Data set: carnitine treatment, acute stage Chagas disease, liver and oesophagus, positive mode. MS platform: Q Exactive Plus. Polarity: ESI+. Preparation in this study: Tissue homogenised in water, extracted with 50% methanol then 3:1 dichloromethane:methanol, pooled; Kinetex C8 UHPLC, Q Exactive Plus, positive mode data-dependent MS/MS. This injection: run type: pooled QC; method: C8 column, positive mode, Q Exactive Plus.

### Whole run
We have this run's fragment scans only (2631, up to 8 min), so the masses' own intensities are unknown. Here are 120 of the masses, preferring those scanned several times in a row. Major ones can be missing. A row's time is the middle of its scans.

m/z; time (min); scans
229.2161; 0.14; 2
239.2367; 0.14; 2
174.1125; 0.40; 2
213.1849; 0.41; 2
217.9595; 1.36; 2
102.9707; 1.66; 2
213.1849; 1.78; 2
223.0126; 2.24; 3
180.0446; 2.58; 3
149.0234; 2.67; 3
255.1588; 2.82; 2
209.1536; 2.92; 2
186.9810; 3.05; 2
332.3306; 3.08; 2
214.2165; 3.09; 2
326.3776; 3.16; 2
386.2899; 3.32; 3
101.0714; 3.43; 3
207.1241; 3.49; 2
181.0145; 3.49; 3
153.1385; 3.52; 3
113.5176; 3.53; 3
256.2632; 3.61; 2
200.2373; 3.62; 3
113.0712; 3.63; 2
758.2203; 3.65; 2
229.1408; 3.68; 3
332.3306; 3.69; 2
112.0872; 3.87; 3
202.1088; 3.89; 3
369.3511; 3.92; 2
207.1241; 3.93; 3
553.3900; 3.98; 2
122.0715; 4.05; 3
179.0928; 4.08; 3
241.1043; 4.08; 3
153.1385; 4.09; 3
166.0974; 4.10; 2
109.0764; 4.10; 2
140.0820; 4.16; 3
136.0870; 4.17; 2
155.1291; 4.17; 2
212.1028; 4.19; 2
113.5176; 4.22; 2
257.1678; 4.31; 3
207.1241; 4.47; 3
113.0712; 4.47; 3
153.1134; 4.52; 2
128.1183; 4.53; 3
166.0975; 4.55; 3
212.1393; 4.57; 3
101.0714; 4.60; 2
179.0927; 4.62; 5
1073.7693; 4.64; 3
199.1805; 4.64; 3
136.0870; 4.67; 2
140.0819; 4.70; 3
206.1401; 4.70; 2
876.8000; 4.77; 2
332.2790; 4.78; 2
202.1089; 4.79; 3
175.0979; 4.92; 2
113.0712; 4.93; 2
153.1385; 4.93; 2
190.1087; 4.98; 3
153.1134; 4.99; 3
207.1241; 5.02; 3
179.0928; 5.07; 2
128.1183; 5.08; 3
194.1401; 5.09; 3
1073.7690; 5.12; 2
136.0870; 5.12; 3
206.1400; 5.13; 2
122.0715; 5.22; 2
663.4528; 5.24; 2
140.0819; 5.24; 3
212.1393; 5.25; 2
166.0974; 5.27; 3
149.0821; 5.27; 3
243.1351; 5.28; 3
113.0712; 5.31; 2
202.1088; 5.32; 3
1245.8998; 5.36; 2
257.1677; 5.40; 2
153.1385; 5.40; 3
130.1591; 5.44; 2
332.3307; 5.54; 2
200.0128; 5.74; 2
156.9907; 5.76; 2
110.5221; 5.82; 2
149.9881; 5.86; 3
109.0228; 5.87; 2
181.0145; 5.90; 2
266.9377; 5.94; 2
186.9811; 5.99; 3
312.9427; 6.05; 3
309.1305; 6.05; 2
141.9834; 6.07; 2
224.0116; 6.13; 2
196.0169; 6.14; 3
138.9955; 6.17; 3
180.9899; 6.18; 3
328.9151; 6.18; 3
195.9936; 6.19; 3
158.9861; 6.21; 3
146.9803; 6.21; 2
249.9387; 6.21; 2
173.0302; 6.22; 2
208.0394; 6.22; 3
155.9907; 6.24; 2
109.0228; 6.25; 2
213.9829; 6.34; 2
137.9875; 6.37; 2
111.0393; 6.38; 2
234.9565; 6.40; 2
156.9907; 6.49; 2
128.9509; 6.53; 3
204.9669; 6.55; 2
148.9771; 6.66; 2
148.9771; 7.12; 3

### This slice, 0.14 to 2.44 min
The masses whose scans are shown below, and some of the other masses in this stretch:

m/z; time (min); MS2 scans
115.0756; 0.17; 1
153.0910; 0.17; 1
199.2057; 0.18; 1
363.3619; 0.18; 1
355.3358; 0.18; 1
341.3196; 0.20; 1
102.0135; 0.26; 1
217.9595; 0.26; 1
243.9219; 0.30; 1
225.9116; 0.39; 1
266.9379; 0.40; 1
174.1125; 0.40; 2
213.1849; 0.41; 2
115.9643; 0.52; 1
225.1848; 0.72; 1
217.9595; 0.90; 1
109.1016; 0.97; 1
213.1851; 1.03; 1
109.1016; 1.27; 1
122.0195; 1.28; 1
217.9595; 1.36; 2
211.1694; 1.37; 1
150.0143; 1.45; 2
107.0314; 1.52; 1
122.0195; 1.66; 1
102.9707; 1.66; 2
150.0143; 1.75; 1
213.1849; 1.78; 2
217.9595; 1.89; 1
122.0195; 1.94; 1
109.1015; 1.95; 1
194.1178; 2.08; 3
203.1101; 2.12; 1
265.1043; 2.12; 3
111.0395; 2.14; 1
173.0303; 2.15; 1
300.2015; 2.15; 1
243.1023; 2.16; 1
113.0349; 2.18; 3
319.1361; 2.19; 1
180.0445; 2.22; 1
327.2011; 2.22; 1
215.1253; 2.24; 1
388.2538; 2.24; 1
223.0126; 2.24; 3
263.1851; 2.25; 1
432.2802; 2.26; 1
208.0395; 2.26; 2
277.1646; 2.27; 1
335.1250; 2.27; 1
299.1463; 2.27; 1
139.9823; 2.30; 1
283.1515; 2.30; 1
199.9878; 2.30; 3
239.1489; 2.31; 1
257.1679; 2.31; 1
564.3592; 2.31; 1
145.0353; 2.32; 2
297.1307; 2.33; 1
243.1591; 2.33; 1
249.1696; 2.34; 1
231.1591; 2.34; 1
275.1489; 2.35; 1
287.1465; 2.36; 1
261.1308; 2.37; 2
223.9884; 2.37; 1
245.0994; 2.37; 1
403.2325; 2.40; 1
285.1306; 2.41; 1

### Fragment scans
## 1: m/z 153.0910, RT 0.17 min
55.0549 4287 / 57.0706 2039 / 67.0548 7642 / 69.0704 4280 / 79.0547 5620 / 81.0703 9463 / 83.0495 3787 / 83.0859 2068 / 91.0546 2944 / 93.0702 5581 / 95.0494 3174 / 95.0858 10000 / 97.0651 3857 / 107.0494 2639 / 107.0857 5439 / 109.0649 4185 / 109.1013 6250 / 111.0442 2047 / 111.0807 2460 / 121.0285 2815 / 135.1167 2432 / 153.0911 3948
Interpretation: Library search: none. Formula: undetermined. Precursor loses CO2 to 109.1013, CH2O2 to 107.0857, C2H6O to 107.0494, C2H4O2 to 93.0702. Low-mass fragments fit 111.0807 C7H11O+, 111.0442 C6H7O2+, 109.1013 C8H13+, 109.0649 C7H9O+, 107.0857 C8H11+, 107.0494 C7H7O+, 97.0651 C6H9O+, 95.0858 C7H11+, 95.0494 C6H7O+, 93.0702 C7H9+, 91.0546 C7H7+, 83.0859 C6H11+, 83.0495 C5H7O+, 81.0703 C6H9+, 79.0547 C6H7+, 69.0704 C5H9+, 67.0548 C5H7+, 57.0706 C4H9+, 55.0549 C4H7+. Commonly read as 91.0546 (benzyl or tropylium), though other structures fit.

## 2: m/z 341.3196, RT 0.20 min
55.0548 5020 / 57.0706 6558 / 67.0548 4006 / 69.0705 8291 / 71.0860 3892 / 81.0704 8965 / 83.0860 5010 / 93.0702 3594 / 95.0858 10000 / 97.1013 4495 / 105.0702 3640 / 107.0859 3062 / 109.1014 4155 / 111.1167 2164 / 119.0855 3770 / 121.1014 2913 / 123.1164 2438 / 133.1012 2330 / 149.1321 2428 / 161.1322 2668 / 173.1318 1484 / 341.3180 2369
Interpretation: Best ion formula, uncertain: C25H41+.
Peak assignments:
  55.0548 C4H7+
  57.0706 C4H9+
  67.0548 C5H7+
  69.0705 C5H9+
  71.0860 C5H11+
  81.0704 C6H9+
  83.0860 C6H11+
  93.0702 C7H9+
  95.0858 C7H11+
  97.1013 C7H13+
  105.0702 C8H9+
  107.0859 C8H11+
  109.1014 C8H13+
  111.1167 C8H15+
  119.0855 C9H11+
  121.1014 C9H13+
  123.1164 C9H15+
  133.1012 C10H13+
  149.1321 C11H17+
  161.1322 C12H17+
  173.1318 C13H17+
  341.3180 precursor

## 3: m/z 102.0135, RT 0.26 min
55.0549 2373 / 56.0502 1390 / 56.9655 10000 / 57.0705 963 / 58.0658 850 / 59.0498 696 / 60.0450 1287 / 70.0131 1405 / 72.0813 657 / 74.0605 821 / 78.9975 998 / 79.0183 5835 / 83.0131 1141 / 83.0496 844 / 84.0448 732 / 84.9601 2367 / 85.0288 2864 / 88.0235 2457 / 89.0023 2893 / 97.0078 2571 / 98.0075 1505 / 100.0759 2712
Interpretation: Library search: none. Formula: undetermined.

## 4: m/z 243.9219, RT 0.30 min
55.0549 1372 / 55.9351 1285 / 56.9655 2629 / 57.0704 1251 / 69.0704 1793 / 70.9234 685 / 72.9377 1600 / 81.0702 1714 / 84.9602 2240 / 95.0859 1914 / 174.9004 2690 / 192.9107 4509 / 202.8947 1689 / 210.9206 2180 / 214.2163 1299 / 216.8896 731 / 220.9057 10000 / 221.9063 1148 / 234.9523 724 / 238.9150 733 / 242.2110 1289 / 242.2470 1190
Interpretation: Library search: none. Formula: undetermined.

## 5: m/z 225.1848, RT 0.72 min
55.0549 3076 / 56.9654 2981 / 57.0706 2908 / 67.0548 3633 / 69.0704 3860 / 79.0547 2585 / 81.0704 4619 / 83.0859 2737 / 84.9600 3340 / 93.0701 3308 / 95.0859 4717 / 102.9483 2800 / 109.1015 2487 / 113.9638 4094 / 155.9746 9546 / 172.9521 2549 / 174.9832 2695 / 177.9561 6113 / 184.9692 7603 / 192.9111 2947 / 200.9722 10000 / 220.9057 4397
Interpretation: Ion formula C14H25O2+; adduct and structure open. Some main peaks are unassigned, so the spectrum may be mixed.

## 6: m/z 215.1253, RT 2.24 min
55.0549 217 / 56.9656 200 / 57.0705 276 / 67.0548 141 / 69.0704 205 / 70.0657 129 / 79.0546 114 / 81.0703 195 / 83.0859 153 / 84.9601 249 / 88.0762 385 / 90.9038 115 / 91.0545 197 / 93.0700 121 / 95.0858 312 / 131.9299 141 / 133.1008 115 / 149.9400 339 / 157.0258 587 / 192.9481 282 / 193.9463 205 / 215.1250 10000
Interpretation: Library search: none. Formula: undetermined. Low-mass fragments fit 70.0657 C4H8N+, 57.0705 C4H9+. Commonly read as 70.0657 (proline immonium), though other structures fit.

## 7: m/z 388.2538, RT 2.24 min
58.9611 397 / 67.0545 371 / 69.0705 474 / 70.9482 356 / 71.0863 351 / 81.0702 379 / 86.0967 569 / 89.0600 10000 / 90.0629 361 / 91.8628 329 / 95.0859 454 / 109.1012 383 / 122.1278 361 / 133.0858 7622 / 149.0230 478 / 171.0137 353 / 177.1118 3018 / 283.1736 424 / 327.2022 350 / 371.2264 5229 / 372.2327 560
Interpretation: Likely Octaethylene glycol, OCCOCCOCCOCCOCCOCCOCCOCCO (C16H34O9, [M+NH4]+). Class: Organooxygen compounds.
Ranked candidates for C16H34O9 [M+NH4]+:
  Octaethylene glycol, OCCOCCOCCOCCOCCOCCOCCOCCO: 0.89
  something else: 0.11
Peak assignments:
  69.0705 C5H9+
  89.0600 C4H9O2+ (piece *CCOCCO)
  95.0859 C7H11+
  133.0858 C6H13O3+ (piece *CCOCCOCCO)
  149.0230 C8H5O3+
  177.1118 C8H17O4+ (piece *CCOCCOCCOCCO)
  371.2264 C16H35O9+

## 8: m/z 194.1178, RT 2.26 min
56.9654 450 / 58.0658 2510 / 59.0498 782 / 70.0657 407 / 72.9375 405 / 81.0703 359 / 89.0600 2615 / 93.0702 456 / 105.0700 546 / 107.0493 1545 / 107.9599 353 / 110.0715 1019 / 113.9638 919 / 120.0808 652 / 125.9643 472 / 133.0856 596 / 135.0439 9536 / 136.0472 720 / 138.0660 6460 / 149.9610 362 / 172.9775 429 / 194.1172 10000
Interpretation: Ion formula C11H16NO2+; adduct and structure open. A better scan would help confirm this.
Peak assignments:
  58.0658 C3H8N+
  59.0498 C3H7O+
  70.0657 C4H8N+
  93.0702 C7H9+
  105.0700 C8H9+
  107.0493 C7H7O+
  120.0808 C8H10N+
  135.0439 C8H7O2+
  194.1172 precursor

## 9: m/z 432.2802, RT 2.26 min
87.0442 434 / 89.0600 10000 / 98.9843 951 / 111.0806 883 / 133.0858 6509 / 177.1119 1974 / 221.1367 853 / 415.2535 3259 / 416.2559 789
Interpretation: Likely Nonaethylene glycol, OCCOCCOCCOCCOCCOCCOCCOCCOCCO (C18H38O10, [M+NH4]+). Class: Organooxygen compounds.
Ranked candidates for C18H38O10 [M+NH4]+:
  Nonaethylene glycol, OCCOCCOCCOCCOCCOCCOCCOCCOCCO: 0.87
  something else: 0.13
Peak assignments:
  87.0442 C4H7O2+
  89.0600 C4H9O2+ (piece *CCOCCO)
  111.0806 C7H11O+
  133.0858 C6H13O3+ (piece *CCOCCOCCO)
  177.1119 C8H17O4+ (piece *CCOCCOCCOCCO)
  415.2535 C18H39O10+

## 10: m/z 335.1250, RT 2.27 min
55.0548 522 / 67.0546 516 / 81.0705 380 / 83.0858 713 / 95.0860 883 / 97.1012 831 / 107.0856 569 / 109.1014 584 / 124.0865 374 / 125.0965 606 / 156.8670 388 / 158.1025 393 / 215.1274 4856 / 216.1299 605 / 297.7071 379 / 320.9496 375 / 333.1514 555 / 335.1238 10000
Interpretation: Ion formula C19H20NaO4+; adduct and structure open. This ion alone may not settle the call.

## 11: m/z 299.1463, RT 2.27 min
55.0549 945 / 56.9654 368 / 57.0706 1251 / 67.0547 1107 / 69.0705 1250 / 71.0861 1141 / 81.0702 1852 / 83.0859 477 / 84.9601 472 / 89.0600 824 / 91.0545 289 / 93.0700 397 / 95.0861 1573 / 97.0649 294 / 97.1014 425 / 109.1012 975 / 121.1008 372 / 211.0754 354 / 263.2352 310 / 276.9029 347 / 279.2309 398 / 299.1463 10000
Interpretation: Ion C13H24NaO6+, likely [M+Na]+ of C13H24O6; structure open. This ion alone may not settle the call.
Peak assignments:
  55.0549 C4H7+
  57.0706 C4H9+
  67.0547 C5H7+
  69.0705 C5H9+
  71.0861 C5H11+
  81.0702 C6H9+
  83.0859 C6H11+
  89.0600 C4H9O2+
  91.0545 C7H7+
  93.0700 C7H9+
  95.0861 C7H11+
  97.0649 C6H9O+
  97.1014 C7H13+
  109.1012 C8H13+
  121.1008 C9H13+
  299.1463 precursor

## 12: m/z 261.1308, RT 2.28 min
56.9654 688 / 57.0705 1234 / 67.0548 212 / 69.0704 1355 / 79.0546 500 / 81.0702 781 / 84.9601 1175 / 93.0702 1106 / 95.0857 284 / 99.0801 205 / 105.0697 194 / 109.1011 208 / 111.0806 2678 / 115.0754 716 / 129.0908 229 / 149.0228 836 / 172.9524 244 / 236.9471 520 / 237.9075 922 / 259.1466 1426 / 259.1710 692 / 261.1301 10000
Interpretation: Ion C10H22NaO6+, likely [M+Na]+ of C10H22O6; structure open. This ion alone may not settle the call.
Peak assignments:
  57.0705 C4H9+
  67.0548 C5H7+
  69.0704 C5H9+
  79.0546 C6H7+
  81.0702 C6H9+
  93.0702 C7H9+
  95.0857 C7H11+
  99.0801 C6H11O+
  105.0697 C8H9+
  109.1011 C8H13+
  111.0806 C7H11O+
  115.0754 C6H11O2+
  129.0908 C7H13O2+
  261.1301 precursor

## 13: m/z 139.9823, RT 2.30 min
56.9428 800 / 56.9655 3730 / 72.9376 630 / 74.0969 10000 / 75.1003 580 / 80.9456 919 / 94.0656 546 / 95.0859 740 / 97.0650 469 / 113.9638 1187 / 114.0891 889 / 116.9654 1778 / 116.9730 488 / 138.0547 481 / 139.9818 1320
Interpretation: Likely inorganic or metal-containing ion. A better scan would help confirm this.

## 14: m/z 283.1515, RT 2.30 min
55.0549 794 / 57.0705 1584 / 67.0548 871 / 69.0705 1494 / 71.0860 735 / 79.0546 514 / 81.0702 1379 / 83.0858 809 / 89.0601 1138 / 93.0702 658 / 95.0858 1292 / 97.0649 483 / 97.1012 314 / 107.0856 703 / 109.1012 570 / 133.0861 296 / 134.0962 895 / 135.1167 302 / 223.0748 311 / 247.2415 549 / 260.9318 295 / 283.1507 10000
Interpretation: Best ion formula, uncertain: C13H24NaO5+. This ion alone may not settle the call.
Peak assignments:
  55.0549 C4H7+
  57.0705 C4H9+
  67.0548 C5H7+
  69.0705 C5H9+
  71.0860 C5H11+
  79.0546 C6H7+
  81.0702 C6H9+
  83.0858 C6H11+
  89.0601 C4H9O2+
  93.0702 C7H9+
  95.0858 C7H11+
  97.0649 C6H9O+
  97.1012 C7H13+
  107.0856 C8H11+
  109.1012 C8H13+
  133.0861 C6H13O3+
  135.1167 C10H15+
  283.1507 precursor

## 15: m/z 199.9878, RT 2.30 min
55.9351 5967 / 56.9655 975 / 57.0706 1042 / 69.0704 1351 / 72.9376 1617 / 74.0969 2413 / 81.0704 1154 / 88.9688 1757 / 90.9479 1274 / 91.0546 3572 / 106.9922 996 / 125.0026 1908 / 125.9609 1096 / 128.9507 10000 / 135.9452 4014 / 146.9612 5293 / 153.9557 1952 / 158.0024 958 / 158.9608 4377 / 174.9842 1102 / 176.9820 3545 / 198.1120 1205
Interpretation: Likely inorganic or metal-containing ion.

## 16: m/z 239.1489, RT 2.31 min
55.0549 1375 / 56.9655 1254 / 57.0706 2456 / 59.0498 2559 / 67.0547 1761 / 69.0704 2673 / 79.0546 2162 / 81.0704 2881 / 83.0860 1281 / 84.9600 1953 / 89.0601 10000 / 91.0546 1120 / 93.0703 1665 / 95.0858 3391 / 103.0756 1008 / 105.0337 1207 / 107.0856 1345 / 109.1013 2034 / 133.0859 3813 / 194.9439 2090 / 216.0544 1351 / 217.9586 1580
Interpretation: Best ion formula, uncertain: C10H23O6+.
Peak assignments:
  55.0549 C4H7+
  57.0706 C4H9+
  59.0498 C3H7O+
  67.0547 C5H7+
  69.0704 C5H9+
  79.0546 C6H7+
  81.0704 C6H9+
  83.0860 C6H11+
  89.0601 C4H9O2+
  91.0546 C7H7+
  93.0703 C7H9+
  95.0858 C7H11+
  103.0756 C5H11O2+
  105.0337 C7H5O+
  107.0856 C8H11+
  109.1013 C8H13+
  133.0859 C6H13O3+

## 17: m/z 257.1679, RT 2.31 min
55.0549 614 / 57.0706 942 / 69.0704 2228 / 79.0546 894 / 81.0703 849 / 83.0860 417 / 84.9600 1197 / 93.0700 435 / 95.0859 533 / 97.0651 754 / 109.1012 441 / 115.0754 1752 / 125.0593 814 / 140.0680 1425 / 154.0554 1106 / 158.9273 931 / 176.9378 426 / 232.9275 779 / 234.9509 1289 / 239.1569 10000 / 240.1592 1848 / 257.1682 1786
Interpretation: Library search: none. Candidate ion formulas, none certain: C13H25N2OS+, score 0.55. Top candidate: [M+H]+ of C13H24N2OS. If C13H25N2OS+: fragments: 239.1569 C13H23N2S+, 109.1012 C8H13+, 97.0651 C6H9O+, 95.0859 C7H11+, 93.0700 C7H9+, 83.0860 C6H11+, 81.0703 C6H9+, 79.0546 C6H7+, 69.0704 C5H9+, 57.0706 C4H9+, 55.0549 C4H7+. Precursor loses H2O to 239.1569.

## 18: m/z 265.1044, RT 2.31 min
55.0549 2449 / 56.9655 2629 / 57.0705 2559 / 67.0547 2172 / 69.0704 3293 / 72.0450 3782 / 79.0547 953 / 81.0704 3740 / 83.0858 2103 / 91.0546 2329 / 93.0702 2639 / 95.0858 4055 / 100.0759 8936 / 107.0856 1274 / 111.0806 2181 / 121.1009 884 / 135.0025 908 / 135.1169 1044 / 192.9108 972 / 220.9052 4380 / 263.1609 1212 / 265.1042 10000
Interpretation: Best ion formula, uncertain: C12H18NaO5+. A better scan would help confirm this.
Peak assignments:
  55.0549 C4H7+
  57.0705 C4H9+
  67.0547 C5H7+
  69.0704 C5H9+
  79.0547 C6H7+
  81.0704 C6H9+
  83.0858 C6H11+
  91.0546 C7H7+
  93.0702 C7H9+
  95.0858 C7H11+
  107.0856 C8H11+
  111.0806 C7H11O+
  121.1009 C9H13+
  135.1169 C10H15+
  265.1042 precursor

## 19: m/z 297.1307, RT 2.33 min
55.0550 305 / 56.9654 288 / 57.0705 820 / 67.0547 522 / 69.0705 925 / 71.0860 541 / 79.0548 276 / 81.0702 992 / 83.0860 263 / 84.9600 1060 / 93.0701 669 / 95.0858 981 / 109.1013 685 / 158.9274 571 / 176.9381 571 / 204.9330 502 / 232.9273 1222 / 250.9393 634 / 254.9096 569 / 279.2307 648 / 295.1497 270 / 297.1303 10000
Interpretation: Ion formula C13H22NaO6+; adduct and structure open. This ion alone may not settle the call.
Peak assignments:
  55.0550 C4H7+
  57.0705 C4H9+
  67.0547 C5H7+
  69.0705 C5H9+
  71.0860 C5H11+
  79.0548 C6H7+
  81.0702 C6H9+
  83.0860 C6H11+
  93.0701 C7H9+
  95.0858 C7H11+
  109.1013 C8H13+
  297.1303 precursor

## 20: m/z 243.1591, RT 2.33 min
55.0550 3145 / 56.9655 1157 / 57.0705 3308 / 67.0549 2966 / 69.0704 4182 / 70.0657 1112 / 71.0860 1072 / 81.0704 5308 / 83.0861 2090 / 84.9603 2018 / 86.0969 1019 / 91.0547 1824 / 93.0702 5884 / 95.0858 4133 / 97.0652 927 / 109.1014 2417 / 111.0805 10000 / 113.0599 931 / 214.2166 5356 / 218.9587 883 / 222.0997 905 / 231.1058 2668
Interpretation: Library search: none. Formula: undetermined. Low-mass fragments fit 113.0599 C6H9O2+, 111.0805 C7H11O+, 109.1014 C8H13+, 97.0652 C6H9O+, 95.0858 C7H11+, 93.0702 C7H9+, 86.0969 C5H12N+, 83.0861 C6H11+, 81.0704 C6H9+, 71.0860 C5H11+, 70.0657 C4H8N+, 69.0704 C5H9+, 67.0549 C5H7+, 57.0705 C4H9+.

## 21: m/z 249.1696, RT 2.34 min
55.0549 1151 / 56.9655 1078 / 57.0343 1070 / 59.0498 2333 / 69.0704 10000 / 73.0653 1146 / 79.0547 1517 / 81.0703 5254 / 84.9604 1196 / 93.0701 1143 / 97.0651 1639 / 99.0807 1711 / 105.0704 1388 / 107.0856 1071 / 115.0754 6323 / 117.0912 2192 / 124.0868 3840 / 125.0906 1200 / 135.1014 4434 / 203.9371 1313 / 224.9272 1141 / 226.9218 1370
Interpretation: Best ion formula, uncertain: C12H25O5+.
Peak assignments:
  55.0549 C4H7+
  57.0343 C3H5O+
  59.0498 C3H7O+
  69.0704 C5H9+
  73.0653 C4H9O+
  79.0547 C6H7+
  81.0703 C6H9+
  93.0701 C7H9+
  97.0651 C6H9O+
  99.0807 C6H11O+
  105.0704 C8H9+
  107.0856 C8H11+
  115.0754 C6H11O2+
  117.0912 C6H13O2+
  135.1014 C6H15O3+

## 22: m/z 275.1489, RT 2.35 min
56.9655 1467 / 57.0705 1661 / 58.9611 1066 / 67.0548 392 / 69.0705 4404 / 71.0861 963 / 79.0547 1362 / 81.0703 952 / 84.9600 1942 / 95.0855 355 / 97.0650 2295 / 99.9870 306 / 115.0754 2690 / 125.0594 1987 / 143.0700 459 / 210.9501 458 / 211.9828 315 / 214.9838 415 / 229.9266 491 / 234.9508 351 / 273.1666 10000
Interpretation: Best ion formula, uncertain: C13H23O6+.

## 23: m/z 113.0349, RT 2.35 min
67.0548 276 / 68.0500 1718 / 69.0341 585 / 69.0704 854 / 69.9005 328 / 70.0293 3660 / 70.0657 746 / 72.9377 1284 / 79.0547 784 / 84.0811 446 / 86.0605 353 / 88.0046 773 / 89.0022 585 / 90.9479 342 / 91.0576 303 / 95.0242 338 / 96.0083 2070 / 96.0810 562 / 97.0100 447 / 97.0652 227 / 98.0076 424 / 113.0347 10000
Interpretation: [M+H]+ of C4H4N2O2; best candidate, uncertain: Uracil, O=c1cc[nH]c(=O)[nH]1.

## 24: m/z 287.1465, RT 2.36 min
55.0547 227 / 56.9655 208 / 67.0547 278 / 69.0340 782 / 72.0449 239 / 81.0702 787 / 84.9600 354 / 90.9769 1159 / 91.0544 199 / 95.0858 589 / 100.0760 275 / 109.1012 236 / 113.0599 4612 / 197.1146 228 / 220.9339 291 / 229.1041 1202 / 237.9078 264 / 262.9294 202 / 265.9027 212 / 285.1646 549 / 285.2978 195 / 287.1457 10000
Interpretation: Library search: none. Formula: undetermined. Low-mass fragments fit 109.1012 C8H13+, 100.0760 C5H10NO+, 95.0858 C7H11+, 81.0702 C6H9+, 72.0449 C3H6NO+, 69.0340 C4H5O+, 67.0547 C5H7+.

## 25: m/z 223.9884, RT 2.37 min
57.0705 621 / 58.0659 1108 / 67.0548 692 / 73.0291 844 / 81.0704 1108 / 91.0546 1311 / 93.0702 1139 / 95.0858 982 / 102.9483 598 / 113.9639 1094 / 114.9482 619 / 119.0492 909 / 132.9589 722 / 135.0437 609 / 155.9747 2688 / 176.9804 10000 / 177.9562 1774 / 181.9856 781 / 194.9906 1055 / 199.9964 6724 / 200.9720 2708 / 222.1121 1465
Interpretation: Likely inorganic or metal-containing ion. A better scan would help confirm this.

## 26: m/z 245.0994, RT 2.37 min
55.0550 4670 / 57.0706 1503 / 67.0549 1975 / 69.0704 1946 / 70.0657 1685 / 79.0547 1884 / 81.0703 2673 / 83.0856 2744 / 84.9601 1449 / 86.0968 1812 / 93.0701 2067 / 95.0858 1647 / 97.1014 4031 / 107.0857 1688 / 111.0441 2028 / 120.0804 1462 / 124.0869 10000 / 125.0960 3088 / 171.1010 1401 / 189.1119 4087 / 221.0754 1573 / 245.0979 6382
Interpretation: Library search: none. Formula: undetermined. Low-mass fragments fit 124.0869 C6H10N3+, 120.0804 C8H10N+, 107.0857 C8H11+, 95.0858 C7H11+, 93.0701 C7H9+, 86.0968 C5H12N+, 83.0856 C6H11+, 81.0703 C6H9+, 79.0547 C6H7+, 69.0704 C5H9+, 67.0549 C5H7+, 57.0706 C4H9+, 55.0550 C4H7+. Commonly read as 86.0968 (leucine or isoleucine immonium), though other structures fit.

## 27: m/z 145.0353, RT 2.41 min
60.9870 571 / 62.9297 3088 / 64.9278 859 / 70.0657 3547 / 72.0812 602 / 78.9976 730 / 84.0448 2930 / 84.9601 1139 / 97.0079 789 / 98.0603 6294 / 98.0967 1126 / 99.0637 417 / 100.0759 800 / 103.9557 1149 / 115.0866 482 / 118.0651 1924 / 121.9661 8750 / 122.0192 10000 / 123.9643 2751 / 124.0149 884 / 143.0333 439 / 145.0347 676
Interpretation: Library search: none. Formula: undetermined.

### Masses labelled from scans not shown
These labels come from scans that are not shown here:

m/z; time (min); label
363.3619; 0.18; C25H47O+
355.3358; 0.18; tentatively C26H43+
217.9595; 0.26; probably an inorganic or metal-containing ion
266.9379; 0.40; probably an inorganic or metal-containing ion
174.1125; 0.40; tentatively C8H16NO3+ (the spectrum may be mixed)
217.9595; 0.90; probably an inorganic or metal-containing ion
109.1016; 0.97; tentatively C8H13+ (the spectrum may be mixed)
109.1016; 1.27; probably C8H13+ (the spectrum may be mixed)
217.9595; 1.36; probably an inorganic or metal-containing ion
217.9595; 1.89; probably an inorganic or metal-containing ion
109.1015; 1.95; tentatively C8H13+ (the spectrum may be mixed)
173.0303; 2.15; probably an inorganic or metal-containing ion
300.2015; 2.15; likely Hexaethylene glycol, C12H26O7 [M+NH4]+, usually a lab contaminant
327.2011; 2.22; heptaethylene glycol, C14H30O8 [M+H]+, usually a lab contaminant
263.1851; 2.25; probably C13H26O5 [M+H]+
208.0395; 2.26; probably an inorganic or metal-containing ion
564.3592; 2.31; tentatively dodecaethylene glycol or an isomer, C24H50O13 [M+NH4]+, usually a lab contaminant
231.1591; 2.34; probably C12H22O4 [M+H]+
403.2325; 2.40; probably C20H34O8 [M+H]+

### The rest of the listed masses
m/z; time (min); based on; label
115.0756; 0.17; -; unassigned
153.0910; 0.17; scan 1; unassigned
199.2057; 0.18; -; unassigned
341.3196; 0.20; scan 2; tentatively C25H41+
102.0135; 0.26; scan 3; unassigned
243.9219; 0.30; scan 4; unassigned
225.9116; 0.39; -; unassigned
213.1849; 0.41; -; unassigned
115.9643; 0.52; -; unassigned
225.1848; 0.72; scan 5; probably C14H25O2+ (the spectrum may be mixed)
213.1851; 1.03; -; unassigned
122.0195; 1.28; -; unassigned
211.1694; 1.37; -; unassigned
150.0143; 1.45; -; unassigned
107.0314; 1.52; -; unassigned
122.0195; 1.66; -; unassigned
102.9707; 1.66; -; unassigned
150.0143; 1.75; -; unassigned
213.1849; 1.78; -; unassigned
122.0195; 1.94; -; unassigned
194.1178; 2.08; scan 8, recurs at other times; probably C11H16NO2+ (perhaps background, or a peak's tail)
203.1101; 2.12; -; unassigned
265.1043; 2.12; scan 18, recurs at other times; tentatively C12H18NaO5+ (perhaps background, or a peak's tail)
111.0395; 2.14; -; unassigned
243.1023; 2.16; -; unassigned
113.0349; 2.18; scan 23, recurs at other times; tentatively Uracil, C4H4N2O2 [M+H]+ (perhaps background, or a peak's tail)
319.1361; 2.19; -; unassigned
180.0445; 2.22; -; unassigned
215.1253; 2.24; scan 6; unassigned
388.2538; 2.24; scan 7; likely Octaethylene glycol, C16H34O9 [M+NH4]+, usually a lab contaminant
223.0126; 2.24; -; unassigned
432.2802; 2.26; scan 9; likely Nonaethylene glycol, C18H38O10 [M+NH4]+, usually a lab contaminant
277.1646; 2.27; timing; probably [M+H]+ of the molecule that gives 299.1463 (C13H24O6)
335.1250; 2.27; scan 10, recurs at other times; probably C19H20NaO4+ (perhaps background, or a peak's tail)
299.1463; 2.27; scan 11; probably C13H24O6 [M+Na]+
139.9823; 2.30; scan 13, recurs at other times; probably an inorganic or metal-containing ion (perhaps background, or a peak's tail)
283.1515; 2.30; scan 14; tentatively C13H24NaO5+
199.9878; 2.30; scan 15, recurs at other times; probably an inorganic or metal-containing ion (perhaps background, or a peak's tail)
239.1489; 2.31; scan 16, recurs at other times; tentatively C10H23O6+ (perhaps background, or a peak's tail)
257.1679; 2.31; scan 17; unassigned
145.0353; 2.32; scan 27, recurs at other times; unassigned (perhaps background, or a peak's tail)
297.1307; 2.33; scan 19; probably C13H22NaO6+
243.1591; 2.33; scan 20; unassigned
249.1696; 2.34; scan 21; tentatively C12H25O5+
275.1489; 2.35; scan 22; tentatively C13H23O6+
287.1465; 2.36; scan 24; unassigned
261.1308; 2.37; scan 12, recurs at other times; probably C10H22O6 [M+Na]+ (perhaps background, or a peak's tail)
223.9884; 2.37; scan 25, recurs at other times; probably an inorganic or metal-containing ion (perhaps background, or a peak's tail)
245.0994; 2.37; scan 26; unassigned
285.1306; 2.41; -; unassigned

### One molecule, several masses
- At 2.27 min, 2 masses probably come from one molecule, C13H24O6: 299.1463 [M+Na]+ and 277.1646 [M+H]+.